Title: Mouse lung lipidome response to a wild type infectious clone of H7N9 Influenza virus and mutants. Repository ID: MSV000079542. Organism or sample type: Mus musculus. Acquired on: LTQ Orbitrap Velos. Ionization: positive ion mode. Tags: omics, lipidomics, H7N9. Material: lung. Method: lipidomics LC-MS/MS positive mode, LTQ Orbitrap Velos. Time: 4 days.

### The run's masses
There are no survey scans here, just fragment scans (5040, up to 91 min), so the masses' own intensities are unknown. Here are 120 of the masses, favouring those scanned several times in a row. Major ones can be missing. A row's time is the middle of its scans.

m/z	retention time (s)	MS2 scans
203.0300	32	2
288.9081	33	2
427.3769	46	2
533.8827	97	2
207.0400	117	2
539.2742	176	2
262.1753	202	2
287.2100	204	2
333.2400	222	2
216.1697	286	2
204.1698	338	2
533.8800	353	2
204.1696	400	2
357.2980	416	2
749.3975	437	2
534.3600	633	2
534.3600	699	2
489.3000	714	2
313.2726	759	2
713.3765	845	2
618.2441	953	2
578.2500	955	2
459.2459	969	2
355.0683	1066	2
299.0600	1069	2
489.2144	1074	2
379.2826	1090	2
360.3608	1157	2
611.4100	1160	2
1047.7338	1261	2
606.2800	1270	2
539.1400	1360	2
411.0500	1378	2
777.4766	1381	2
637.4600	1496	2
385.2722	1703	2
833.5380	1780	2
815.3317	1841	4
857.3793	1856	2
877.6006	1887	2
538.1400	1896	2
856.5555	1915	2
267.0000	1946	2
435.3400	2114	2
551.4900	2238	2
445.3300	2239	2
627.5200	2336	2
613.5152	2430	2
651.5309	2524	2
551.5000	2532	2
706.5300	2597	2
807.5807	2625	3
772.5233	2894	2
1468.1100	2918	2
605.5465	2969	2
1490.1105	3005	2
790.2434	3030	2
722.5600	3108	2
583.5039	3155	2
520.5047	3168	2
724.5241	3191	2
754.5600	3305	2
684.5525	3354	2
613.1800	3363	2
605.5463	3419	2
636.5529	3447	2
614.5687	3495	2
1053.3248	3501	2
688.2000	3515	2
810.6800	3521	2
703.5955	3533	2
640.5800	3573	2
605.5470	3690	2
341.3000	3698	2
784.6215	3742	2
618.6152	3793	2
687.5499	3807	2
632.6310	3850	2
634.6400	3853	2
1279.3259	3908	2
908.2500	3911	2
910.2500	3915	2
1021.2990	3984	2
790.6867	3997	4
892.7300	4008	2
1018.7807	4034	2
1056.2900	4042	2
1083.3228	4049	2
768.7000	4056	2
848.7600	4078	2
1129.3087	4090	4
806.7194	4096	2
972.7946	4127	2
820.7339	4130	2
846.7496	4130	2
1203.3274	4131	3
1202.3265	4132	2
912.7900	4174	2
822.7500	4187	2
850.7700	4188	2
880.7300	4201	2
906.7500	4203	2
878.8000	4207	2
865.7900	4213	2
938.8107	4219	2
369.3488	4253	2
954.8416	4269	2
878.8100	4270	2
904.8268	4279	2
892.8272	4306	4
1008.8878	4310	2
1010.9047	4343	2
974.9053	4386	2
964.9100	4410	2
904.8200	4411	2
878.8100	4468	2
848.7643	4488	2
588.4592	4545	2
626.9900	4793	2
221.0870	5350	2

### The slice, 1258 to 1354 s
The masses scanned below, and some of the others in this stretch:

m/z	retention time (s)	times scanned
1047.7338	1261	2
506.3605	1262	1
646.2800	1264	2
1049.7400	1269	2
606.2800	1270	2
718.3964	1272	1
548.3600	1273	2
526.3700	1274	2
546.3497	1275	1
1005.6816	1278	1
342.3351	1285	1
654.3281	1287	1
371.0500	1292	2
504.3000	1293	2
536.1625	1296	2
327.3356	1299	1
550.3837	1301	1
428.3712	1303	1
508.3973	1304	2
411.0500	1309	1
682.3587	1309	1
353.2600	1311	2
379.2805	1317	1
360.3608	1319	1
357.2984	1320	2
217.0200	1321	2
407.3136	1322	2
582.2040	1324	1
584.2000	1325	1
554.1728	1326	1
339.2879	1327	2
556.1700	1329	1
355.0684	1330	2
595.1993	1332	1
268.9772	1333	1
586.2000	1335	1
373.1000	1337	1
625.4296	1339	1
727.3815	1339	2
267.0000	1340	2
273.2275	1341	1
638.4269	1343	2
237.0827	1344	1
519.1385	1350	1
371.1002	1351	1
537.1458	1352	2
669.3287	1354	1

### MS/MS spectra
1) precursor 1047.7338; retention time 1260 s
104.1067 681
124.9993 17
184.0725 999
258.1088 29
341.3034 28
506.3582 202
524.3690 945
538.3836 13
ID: Composition C52H109N2O14P2+; not identified further. Estimated probability 0.99. Likely class: Glycerophospholipids.
Annotated peaks: 104.1067 C5H14NO+; 184.0725 C5H15NO4P+; 506.3582 C26H53NO6P+

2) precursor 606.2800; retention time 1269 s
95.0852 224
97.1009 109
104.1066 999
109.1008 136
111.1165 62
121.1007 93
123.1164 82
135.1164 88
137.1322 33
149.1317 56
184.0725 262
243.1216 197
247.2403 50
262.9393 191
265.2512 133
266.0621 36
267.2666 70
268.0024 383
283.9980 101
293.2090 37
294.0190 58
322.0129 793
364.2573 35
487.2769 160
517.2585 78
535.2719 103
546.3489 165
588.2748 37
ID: Fragments with one fitting formula: 149.1317 C11H17+, 135.1164 C10H15+, 123.1164 C9H15+, 121.1007 C9H13+, 111.1165 C8H15+, 109.1008 C8H13+, 104.1066 C5H14NO+, 97.1009 C7H13+, 95.0852 C7H11+. No formula scored well. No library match.

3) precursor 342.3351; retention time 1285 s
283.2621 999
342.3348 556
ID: Composition C21H44NO2+; not identified further. This scan alone may not settle the call. Estimated probability 0.96.
Chance of each structure for C21H44NO2 [M]+: hexadecanoylcholine, CCCCCCCCCCCCCCCC(=O)OCC[N+](C)(C)C 0.11; something else 0.89
Annotated peaks: 283.2621 C18H35O2+ loss of C3H9N; 342.3348 precursor

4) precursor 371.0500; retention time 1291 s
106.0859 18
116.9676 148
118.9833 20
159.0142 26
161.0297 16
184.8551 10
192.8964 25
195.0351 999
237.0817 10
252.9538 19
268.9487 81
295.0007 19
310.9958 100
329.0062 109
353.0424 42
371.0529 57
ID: Formula candidates: C15H16FN2O4S2+, score 0.36. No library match.

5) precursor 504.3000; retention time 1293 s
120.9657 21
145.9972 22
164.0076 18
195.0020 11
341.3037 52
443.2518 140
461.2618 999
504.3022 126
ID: [M+Na]+ of LPE 18:0, C23H48NO7P. Estimated probability 0.96.
Annotated peaks: 341.3037 C21H41O3+; 443.2518 C21H41NaO6P+ loss of C2H7NO; 461.2618 C21H43NaO7P+ loss of C2H5N; 504.3022 precursor

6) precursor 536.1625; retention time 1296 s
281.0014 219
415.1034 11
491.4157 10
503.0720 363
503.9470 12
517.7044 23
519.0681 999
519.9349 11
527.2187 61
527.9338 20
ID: Reads as siloxane background ion. This scan alone may not settle the call. Estimated probability 0.93.

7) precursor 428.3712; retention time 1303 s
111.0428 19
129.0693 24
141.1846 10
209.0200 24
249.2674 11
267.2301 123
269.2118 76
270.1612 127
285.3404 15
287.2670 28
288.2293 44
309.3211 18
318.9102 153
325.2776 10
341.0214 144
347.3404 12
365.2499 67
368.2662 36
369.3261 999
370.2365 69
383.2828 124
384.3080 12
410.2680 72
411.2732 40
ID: Tentative composition C25H50NO4+.

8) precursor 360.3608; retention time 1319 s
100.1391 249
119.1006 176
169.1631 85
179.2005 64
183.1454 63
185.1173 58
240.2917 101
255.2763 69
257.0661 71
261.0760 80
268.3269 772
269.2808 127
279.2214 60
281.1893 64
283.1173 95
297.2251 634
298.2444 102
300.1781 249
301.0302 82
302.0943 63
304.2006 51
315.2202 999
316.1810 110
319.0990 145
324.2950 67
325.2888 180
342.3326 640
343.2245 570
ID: Tentative composition C25H46N+.

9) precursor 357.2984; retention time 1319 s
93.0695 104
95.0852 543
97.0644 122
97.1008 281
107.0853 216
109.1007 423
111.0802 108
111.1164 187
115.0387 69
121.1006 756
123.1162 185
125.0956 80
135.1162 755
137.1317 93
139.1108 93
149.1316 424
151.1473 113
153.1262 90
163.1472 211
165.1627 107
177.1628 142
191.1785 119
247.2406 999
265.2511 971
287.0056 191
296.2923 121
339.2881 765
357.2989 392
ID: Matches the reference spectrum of MG 18:1: C21H40O4, ion [M+H]+. The chain is known only by its carbons and double bonds. Compound class: monoacylglycerol.
Annotated peaks: 93.0695 C7H9+; 95.0852 C7H11+; 97.0644 C6H9O+; 97.1008 C7H13+; 107.0853 C8H11+; 109.1007 C8H13+; 111.0802 C7H11O+; 111.1164 C8H15+; 121.1006 C9H13+; 123.1162 C9H15+; 125.0956 C8H13O+; 135.1162 C10H15+; 137.1317 C10H17+; 139.1108 C9H15O+; 149.1316 C11H17+; 151.1473 C11H19+; 153.1262 C10H17O+; 163.1472 C12H19+; 165.1627 C12H21+; 177.1628 C13H21+; 191.1785 C14H23+; 247.2406 C18H31+; 265.2511 C18H33O+ loss of C3H8O3; 339.2881 C21H39O3+ loss of H2O; 357.2989 precursor

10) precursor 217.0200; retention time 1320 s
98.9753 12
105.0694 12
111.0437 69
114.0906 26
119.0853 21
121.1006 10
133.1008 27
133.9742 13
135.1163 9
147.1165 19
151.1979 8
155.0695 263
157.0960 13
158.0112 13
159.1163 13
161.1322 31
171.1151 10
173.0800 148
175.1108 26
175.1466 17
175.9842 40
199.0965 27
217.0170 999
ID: No formula scored well. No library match.

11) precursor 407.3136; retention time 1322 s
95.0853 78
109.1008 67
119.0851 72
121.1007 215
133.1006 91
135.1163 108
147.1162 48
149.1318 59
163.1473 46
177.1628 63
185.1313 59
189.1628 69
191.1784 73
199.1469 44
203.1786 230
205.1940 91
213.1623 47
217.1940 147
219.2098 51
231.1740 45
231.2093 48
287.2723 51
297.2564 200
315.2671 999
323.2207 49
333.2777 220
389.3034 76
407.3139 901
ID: Ion C25H43O4+, likely [M+H]+ of C25H42O4; structure open. Estimated probability 0.98.
Annotated peaks: 95.0853 C7H11+; 109.1008 C8H13+; 119.0851 C9H11+; 121.1007 C9H13+; 133.1006 C10H13+; 135.1163 C10H15+; 147.1162 C11H15+; 149.1318 C11H17+; 163.1473 C12H19+; 177.1628 C13H21+; 185.1313 C14H17+; 189.1628 C14H21+; 191.1784 C14H23+; 199.1469 C15H19+; 203.1786 C15H23+; 205.1940 C15H25+; 213.1623 C16H21+; 217.1940 C16H25+; 219.2098 C16H27+; 231.1740 C16H23O+; 231.2093 C17H27+; 287.2723 C21H35+; 297.2564 C22H33+; 315.2671 C22H35O+ loss of C3H8O3; 323.2207 C19H31O4+ loss of C6H12; 333.2777 C22H37O2+ loss of C3H6O2; 389.3034 C25H41O3+ loss of H2O; 407.3139 precursor

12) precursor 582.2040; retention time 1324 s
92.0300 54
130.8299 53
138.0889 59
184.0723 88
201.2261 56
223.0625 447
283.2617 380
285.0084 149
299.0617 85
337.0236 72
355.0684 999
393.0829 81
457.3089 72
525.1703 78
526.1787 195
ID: Reads as siloxane background ion. Estimated probability 0.95.

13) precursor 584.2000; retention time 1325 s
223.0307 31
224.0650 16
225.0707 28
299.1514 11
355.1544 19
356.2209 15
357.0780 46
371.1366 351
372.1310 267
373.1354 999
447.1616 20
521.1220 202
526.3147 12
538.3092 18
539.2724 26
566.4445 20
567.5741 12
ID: Formula candidates: C27H35N3NaO8S+, score 0.21. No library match.

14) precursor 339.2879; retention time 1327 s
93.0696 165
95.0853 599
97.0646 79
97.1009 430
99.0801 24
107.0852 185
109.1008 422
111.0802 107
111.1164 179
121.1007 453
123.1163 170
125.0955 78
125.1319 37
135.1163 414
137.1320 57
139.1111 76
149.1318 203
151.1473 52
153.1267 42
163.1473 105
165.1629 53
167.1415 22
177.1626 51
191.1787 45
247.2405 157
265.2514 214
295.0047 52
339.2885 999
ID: Ion C21H39O3+, likely [M+H-H2O]+ of C21H40O4; structure open. Estimated probability 0.84.
Annotated peaks: 93.0696 C7H9+; 95.0853 C7H11+; 97.0646 C6H9O+; 97.1009 C7H13+; 99.0801 C6H11O+; 107.0852 C8H11+; 109.1008 C8H13+; 111.0802 C7H11O+; 111.1164 C8H15+; 121.1007 C9H13+; 123.1163 C9H15+; 125.0955 C8H13O+; 125.1319 C9H17+; 135.1163 C10H15+; 137.1320 C10H17+; 139.1111 C9H15O+; 149.1318 C11H17+; 151.1473 C11H19+; 153.1267 C10H17O+; 163.1473 C12H19+; 165.1629 C12H21+; 177.1626 C13H21+; 191.1787 C14H23+; 247.2405 C18H31+ loss of C3H8O3; 265.2514 C18H33O+ loss of C3H6O2; 339.2885 precursor

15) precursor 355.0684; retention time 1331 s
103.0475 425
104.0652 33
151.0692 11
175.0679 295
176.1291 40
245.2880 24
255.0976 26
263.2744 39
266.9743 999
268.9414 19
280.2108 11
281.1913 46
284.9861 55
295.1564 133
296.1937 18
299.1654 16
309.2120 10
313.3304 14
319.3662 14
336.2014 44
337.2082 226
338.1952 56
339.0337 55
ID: Reads as siloxane background ion. This scan alone may not settle the call. Estimated probability 0.93.

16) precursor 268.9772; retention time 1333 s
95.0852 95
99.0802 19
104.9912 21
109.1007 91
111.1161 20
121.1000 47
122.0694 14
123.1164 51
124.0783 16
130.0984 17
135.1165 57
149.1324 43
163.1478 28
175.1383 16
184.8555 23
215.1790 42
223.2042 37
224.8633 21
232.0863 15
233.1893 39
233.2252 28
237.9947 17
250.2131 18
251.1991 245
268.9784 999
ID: No formula scored well. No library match.

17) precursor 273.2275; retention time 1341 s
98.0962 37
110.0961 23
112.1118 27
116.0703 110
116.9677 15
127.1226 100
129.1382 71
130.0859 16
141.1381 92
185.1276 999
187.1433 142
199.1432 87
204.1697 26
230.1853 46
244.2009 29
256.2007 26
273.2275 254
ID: Ion C13H29N4O2+, likely [M+H]+ of C13H28N4O2; structure open. Estimated probability 0.70.
Annotated peaks: 116.0703 C5H10NO2+; 127.1226 C7H15N2+; 129.1382 C7H17N2+; 141.1381 C8H17N2+; 185.1276 C9H17N2O2+ loss of C4H12N2; 187.1433 C9H19N2O2+ loss of C4H10N2; 199.1432 C10H19N2O2+ loss of C3H10N2; 230.1853 C11H24N3O2+ loss of C2H5N; 273.2275 precursor

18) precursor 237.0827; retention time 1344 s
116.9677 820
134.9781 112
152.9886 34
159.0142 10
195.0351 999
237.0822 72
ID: Reads as inorganic or metal-containing ion. Estimated probability 0.93.

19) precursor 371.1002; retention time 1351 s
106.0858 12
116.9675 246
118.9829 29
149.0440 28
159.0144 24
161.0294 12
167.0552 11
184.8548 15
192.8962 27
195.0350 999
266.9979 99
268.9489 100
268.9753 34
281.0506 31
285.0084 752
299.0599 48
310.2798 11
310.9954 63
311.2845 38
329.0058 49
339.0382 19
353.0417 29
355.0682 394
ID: Reads as siloxane background ion. Estimated probability 0.95.

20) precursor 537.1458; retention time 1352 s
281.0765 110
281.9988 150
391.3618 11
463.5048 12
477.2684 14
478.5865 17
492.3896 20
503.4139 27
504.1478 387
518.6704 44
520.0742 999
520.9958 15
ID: Reads as siloxane background ion. This scan alone may not settle the call. Estimated probability 0.93.

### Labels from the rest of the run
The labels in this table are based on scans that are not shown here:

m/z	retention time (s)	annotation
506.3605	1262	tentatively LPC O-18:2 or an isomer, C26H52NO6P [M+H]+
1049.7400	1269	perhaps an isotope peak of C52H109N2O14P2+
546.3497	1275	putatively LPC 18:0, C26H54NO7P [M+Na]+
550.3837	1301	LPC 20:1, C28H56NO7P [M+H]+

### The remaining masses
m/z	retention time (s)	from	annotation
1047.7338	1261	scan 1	C52H109N2O14P2+
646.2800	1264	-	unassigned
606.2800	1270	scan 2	unassigned
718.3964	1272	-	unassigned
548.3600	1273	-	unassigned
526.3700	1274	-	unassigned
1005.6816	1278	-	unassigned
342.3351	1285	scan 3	probably C21H44NO2+
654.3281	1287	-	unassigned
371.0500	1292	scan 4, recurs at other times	unassigned (perhaps background, or a peak's tail)
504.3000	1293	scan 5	LPE 18:0, C23H48NO7P [M+Na]+
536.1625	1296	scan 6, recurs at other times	probably a siloxane background ion (perhaps background, or a peak's tail)
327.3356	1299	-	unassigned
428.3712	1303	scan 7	tentatively C25H50NO4+
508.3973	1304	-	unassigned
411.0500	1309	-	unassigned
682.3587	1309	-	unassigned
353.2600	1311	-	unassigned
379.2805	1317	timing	probably [M+Na]+ of the molecule that gives 357.2984 (putatively MG 18:1)
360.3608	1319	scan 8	tentatively C25H46N+
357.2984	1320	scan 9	putatively MG 18:1, C21H40O4 [M+H]+
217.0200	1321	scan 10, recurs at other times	unassigned (perhaps background, or a peak's tail)
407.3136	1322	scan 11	probably C25H42O4 [M+H]+
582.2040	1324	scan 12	probably a siloxane background ion
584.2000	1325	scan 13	unassigned
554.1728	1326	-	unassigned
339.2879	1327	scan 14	probably C21H40O4 [M+H-H2O]+
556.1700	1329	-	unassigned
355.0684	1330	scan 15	probably a siloxane background ion
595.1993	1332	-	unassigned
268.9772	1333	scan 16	unassigned
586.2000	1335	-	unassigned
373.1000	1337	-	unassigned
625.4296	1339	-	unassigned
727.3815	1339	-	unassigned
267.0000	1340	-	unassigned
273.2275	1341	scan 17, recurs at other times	probably C13H28N4O2 [M+H]+ (perhaps background, or a peak's tail)
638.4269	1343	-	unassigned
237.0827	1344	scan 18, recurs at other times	probably an inorganic or metal-containing ion (perhaps background, or a peak's tail)
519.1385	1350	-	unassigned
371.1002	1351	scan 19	probably a siloxane background ion
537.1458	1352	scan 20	probably a siloxane background ion
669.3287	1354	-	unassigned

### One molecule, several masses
- At 1320 s, 2 masses probably come from one molecule, putatively MG 18:1 (C21H40O4): 357.2984 [M+H]+ and 379.2805 [M+Na]+.